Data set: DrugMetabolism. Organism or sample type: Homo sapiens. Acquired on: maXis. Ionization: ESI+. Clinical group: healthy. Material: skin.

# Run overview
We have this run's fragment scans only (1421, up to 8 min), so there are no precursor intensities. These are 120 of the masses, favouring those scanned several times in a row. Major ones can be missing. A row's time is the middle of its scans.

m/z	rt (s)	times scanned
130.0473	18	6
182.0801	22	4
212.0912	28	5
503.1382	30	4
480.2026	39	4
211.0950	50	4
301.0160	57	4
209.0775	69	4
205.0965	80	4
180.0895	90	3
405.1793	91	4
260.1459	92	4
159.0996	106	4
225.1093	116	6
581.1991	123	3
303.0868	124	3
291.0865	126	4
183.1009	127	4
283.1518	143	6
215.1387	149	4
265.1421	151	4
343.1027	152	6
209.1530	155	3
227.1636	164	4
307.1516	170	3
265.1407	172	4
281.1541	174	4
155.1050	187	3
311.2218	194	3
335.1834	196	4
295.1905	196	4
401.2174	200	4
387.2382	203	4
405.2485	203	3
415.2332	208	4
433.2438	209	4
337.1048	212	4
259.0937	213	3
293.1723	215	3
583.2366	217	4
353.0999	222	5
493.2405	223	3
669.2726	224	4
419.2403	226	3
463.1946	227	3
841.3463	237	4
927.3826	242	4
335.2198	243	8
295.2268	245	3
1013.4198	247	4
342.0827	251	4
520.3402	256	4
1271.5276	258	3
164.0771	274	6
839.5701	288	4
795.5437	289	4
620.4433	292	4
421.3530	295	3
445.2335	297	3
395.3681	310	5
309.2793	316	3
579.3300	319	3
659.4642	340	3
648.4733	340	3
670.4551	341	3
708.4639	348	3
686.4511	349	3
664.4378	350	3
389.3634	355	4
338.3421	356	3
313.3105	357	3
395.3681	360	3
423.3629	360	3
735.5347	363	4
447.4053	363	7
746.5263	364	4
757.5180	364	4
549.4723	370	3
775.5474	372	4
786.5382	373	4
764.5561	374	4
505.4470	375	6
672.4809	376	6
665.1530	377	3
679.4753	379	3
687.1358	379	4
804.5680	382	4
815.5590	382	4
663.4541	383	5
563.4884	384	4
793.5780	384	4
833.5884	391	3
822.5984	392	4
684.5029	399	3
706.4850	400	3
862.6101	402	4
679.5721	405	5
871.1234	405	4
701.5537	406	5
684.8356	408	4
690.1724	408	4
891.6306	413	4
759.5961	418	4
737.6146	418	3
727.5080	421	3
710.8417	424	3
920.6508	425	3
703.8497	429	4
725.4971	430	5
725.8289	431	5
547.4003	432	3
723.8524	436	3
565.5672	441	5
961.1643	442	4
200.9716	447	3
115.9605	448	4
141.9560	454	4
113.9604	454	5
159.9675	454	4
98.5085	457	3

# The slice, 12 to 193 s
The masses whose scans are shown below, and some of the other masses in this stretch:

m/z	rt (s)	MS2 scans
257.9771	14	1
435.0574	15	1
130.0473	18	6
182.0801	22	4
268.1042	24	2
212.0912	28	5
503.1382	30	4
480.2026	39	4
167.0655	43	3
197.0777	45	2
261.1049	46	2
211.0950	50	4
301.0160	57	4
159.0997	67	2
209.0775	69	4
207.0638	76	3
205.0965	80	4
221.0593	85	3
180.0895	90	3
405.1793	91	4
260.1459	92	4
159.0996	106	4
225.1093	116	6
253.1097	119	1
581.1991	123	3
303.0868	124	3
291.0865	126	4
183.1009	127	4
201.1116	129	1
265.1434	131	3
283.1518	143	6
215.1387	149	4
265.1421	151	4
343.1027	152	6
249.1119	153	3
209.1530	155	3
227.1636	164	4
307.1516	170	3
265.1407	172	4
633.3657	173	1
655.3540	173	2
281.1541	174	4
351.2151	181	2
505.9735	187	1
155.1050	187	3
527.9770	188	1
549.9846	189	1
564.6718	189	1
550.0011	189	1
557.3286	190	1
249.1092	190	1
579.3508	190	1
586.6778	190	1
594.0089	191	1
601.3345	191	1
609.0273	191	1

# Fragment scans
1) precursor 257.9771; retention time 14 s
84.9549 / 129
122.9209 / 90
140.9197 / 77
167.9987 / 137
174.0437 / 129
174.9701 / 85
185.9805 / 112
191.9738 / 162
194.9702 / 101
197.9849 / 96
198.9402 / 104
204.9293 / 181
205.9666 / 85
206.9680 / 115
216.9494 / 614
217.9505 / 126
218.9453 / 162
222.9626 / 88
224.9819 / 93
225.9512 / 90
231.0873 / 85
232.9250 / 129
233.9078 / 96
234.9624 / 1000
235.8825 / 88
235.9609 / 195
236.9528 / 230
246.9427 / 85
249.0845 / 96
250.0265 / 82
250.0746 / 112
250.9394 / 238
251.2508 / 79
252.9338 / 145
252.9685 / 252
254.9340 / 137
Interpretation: Likely inorganic or metal-containing ion. This scan alone may not settle the call.

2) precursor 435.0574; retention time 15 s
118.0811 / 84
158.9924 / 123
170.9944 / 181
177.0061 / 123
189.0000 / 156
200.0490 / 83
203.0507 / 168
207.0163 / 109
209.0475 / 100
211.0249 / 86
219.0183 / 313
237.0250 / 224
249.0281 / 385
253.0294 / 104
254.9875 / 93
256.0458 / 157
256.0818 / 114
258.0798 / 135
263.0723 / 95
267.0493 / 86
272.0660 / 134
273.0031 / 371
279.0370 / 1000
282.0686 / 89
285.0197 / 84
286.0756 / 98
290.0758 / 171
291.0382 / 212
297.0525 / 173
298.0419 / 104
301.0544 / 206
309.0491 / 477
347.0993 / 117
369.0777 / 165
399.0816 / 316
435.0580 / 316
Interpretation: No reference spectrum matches. Formula: undetermined. Precursor loses HCl to 399.0816, C6H10O5 to 273.0031.

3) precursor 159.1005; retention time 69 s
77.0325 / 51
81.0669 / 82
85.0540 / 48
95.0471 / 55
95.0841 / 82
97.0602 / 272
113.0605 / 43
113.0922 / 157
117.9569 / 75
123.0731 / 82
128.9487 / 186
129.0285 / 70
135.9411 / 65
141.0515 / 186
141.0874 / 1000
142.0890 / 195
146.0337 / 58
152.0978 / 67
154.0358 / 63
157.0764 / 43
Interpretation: Best ion formula, uncertain: C8H15O3+. This scan alone may not settle the call.

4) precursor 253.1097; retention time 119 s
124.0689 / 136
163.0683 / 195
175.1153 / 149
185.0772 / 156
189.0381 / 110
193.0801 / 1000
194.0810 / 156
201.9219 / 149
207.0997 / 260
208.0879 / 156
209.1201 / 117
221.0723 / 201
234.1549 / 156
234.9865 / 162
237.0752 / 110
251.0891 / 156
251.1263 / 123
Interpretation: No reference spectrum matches. Formula: undetermined. Precursor loses CO2 to 209.1201, CH3NO to 208.0879.

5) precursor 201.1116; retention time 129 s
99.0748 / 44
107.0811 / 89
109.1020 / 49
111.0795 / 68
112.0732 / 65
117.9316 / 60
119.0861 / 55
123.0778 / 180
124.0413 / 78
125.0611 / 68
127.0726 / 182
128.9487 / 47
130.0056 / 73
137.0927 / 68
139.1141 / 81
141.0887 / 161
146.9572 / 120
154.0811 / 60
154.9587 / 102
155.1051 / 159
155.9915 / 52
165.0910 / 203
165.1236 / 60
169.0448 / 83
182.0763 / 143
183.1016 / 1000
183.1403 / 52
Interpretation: C10H17O4+; most likely C10H16O4 as [M+H]+. No structure assigned.
Annotated peaks:
- 109.1020 C8H13+ loss of C2H4O4
- 111.0795 C7H11O+ loss of C3H6O3
- 119.0861 C9H11+
- 141.0887 C8H13O2+ loss of C2H4O2
- 155.1051 C9H15O2+ loss of CH2O2
- 165.0910 C10H13O2+ loss of 2 H2O
- 183.1016 C10H15O3+ loss of H2O

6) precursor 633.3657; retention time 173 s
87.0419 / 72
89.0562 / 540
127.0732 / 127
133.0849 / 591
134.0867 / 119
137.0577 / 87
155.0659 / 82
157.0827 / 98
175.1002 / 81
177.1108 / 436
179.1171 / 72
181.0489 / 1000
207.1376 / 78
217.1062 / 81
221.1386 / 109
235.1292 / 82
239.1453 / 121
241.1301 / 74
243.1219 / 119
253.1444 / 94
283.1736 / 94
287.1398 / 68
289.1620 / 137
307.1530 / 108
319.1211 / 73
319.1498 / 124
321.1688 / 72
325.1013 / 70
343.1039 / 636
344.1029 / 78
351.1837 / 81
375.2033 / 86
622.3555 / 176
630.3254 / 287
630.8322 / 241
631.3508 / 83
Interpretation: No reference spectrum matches. Formula candidates: C35H53O10+, score 0.13. By mass alone: 87.0419 C4H7O2+.

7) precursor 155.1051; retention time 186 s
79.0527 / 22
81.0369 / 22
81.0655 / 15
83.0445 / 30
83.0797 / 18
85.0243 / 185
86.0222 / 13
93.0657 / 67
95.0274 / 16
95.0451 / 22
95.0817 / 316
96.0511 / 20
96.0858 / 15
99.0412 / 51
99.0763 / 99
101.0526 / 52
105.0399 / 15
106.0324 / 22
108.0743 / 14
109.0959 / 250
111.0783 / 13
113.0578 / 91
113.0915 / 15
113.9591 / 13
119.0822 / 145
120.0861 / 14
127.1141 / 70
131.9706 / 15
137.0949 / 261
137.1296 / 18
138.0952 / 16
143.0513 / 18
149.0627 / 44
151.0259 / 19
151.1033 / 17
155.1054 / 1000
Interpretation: Ion formula C9H15O2+; adduct and structure open. This scan alone may not settle the call.

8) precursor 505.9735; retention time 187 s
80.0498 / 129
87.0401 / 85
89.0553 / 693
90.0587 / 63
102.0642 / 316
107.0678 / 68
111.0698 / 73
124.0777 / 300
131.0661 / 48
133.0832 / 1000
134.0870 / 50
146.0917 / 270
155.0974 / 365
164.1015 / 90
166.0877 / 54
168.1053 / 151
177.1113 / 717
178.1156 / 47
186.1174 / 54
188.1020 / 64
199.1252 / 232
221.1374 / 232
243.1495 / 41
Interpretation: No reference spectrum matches. Formula: undetermined. By mass alone: 102.0642 C3H8N3O+, 80.0498 C5H6N+.

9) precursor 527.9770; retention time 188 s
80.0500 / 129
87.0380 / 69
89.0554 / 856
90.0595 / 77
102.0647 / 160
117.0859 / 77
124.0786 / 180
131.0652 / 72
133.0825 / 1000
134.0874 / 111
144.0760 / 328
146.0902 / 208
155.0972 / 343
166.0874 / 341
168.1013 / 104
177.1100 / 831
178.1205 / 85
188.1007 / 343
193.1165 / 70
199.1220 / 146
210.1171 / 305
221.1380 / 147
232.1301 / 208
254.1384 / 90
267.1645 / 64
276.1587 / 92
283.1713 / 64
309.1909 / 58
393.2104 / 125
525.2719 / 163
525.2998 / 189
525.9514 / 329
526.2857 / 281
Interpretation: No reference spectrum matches. Formula: undetermined. By mass alone: 146.0902 C5H12N3O2+, 80.0500 C5H6N+.

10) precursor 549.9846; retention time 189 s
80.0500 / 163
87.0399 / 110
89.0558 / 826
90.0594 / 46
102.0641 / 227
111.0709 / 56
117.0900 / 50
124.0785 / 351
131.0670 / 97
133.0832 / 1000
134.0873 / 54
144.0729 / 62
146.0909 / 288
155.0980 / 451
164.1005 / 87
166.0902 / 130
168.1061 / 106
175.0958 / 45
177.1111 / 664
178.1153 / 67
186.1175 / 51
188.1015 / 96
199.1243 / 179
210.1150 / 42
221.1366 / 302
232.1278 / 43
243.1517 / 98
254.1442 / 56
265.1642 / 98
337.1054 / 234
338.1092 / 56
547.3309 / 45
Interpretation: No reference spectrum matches. Formula: undetermined. By mass alone: 102.0641 C3H8N3O+, 80.0500 C5H6N+.

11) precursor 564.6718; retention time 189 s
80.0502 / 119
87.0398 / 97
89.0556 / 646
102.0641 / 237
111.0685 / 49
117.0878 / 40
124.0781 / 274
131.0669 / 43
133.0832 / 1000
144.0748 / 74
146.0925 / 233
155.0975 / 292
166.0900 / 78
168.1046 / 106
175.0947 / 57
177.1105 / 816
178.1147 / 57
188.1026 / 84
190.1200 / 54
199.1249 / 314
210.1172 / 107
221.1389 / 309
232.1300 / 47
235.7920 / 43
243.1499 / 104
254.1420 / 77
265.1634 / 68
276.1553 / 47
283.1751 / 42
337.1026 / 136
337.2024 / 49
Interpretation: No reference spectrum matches. Formula: undetermined. By mass alone: 144.0748 C5H10N3O2+, 102.0641 C3H8N3O+, 80.0502 C5H6N+.

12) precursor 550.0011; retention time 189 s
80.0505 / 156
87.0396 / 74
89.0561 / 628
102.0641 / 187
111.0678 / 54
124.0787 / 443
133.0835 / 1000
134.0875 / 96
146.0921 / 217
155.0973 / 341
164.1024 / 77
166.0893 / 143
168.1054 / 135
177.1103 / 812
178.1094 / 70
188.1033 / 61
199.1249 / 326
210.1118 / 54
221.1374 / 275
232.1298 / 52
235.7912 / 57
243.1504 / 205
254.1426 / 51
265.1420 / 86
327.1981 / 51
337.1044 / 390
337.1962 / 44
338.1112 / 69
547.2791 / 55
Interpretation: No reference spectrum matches. Formula: undetermined. By mass alone: 102.0641 C3H8N3O+, 80.0505 C5H6N+.

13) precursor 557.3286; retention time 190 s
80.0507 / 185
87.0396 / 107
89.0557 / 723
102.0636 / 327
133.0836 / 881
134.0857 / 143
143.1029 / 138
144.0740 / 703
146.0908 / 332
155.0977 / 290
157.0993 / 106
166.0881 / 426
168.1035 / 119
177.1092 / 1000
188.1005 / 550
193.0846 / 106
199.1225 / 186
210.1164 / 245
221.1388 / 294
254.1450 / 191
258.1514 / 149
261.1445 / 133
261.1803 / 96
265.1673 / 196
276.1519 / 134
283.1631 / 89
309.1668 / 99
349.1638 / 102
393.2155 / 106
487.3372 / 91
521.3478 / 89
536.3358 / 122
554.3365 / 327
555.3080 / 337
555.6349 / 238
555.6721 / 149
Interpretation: Best ion formula, uncertain: C28H49N2O7S+. Another ion of the same compound would help confirm this.

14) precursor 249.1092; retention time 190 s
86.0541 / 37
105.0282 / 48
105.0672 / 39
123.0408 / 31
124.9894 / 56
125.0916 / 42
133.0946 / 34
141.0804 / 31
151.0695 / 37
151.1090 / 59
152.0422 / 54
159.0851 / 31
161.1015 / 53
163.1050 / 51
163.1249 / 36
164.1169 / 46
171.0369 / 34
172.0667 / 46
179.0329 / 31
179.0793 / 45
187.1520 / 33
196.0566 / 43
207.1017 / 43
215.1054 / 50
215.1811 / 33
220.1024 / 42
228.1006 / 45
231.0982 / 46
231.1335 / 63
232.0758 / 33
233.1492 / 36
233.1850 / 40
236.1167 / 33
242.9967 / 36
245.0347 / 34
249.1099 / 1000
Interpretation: Ion formula C12H18NaO4+; adduct and structure open. Another ion of the same compound would help confirm this.

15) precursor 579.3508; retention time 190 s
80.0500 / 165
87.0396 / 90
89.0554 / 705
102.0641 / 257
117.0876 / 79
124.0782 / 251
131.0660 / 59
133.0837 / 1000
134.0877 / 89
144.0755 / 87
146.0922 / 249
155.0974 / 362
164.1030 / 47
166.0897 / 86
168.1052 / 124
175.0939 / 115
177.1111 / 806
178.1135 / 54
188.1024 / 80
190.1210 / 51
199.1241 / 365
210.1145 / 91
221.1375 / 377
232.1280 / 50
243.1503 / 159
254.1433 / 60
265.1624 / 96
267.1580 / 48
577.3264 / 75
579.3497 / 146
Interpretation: Best ion formula, uncertain: C32H51O9+. Another ion of the same compound would help confirm this.
Annotated peaks:
- 175.0939 C8H15O4+
- 265.1624 C12H25O6+
- 267.1580 C15H23O4+
- 579.3497 precursor

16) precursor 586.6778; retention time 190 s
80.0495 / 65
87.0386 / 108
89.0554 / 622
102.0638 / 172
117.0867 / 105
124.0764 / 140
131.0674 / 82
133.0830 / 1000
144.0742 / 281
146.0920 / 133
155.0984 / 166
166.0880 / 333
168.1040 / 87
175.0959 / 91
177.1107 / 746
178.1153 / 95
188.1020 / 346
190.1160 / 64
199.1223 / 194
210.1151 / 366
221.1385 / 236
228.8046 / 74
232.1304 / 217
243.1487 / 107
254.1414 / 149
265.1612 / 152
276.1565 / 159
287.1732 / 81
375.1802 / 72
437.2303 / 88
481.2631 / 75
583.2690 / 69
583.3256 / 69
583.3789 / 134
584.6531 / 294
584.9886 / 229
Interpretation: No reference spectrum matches. Formula: undetermined. By mass alone: 124.0764 C7H10NO+, 80.0495 C5H6N+.

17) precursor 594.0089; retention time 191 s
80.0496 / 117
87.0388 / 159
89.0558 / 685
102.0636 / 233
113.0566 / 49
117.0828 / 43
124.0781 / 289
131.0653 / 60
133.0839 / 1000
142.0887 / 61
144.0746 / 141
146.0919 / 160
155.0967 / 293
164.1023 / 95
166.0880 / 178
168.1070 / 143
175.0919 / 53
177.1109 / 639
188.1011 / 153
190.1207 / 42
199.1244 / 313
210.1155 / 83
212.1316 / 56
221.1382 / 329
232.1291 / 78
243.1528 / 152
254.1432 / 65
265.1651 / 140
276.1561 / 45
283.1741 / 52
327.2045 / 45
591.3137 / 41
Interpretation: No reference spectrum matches. Formula: undetermined. By mass alone: 144.0746 C5H10N3O2+, 80.0496 C5H6N+.

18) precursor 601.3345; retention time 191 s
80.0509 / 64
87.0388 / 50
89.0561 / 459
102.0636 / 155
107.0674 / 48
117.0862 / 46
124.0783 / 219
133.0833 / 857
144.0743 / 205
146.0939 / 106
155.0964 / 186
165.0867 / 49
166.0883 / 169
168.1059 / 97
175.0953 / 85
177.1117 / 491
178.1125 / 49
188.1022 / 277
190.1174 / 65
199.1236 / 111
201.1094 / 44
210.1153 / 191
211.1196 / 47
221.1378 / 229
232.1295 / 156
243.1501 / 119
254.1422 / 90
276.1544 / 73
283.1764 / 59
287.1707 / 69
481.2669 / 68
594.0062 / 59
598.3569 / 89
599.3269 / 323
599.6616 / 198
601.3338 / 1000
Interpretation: Best ion formula, uncertain: C32H50NaO9+. Another ion of the same compound would help confirm this.

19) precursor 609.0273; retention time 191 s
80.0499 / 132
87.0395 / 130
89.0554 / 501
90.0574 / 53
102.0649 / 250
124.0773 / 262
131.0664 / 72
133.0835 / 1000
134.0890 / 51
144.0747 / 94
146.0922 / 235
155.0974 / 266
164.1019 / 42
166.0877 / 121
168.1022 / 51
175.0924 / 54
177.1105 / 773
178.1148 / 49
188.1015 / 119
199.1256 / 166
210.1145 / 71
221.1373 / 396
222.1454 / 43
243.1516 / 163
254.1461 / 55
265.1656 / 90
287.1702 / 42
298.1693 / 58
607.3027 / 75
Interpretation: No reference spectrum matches. Formula: undetermined. By mass alone: 144.0747 C5H10N3O2+, 80.0499 C5H6N+.

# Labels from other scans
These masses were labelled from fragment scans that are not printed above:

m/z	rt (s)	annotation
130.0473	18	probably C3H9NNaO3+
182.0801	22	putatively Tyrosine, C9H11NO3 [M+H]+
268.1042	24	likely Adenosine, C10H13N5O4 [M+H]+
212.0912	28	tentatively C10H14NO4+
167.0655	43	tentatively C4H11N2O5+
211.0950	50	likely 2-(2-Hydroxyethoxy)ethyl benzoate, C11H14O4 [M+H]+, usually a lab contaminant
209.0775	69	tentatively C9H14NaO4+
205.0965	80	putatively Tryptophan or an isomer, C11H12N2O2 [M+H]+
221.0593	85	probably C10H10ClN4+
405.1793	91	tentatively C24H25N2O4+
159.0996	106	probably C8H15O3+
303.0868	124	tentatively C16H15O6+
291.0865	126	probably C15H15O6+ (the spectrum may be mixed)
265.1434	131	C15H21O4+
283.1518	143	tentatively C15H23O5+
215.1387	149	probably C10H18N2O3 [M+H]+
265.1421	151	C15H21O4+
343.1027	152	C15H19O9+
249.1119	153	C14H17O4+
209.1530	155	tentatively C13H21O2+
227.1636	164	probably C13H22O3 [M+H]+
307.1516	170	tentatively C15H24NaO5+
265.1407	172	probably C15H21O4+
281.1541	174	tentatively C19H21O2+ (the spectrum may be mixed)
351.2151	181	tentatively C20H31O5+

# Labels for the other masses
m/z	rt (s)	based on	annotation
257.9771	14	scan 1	probably an inorganic or metal-containing ion
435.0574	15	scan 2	unlabelled
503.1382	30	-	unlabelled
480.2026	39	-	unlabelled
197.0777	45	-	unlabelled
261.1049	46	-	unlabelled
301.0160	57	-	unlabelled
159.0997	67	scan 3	tentatively C8H15O3+
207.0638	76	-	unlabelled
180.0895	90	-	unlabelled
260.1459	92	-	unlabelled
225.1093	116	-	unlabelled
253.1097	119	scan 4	unlabelled
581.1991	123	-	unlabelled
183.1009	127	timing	probably [M+H-H2O]+ of the molecule that gives 201.1116 (C10H16O4)
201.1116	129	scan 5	probably C10H16O4 [M+H]+
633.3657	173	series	probably a PEG-type polymer or detergent, one of a series 44.026 Da apart in neutral mass
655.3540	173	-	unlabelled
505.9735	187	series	probably a PEG-type polymer or detergent, one of a series 44.026 Da apart in neutral mass
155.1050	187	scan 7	probably C9H15O2+
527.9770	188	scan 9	unlabelled
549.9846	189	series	probably a PEG-type polymer or detergent, one of a series 44.026 Da apart in neutral mass
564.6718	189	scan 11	unlabelled
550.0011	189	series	probably a PEG-type polymer or detergent, one of a series 44.026 Da apart in neutral mass
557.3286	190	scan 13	tentatively C28H49N2O7S+
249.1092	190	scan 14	probably C12H18NaO4+
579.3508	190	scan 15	tentatively C32H51O9+
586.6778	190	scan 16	unlabelled
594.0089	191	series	probably a PEG-type polymer or detergent, one of a series 44.026 Da apart in neutral mass
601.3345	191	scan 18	tentatively C32H50NaO9+
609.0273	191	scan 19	unlabelled

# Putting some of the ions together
- At 129 s, 2 masses probably come from one molecule, C10H16O4: 201.1116 [M+H]+ and 183.1009 [M+H-H2O]+.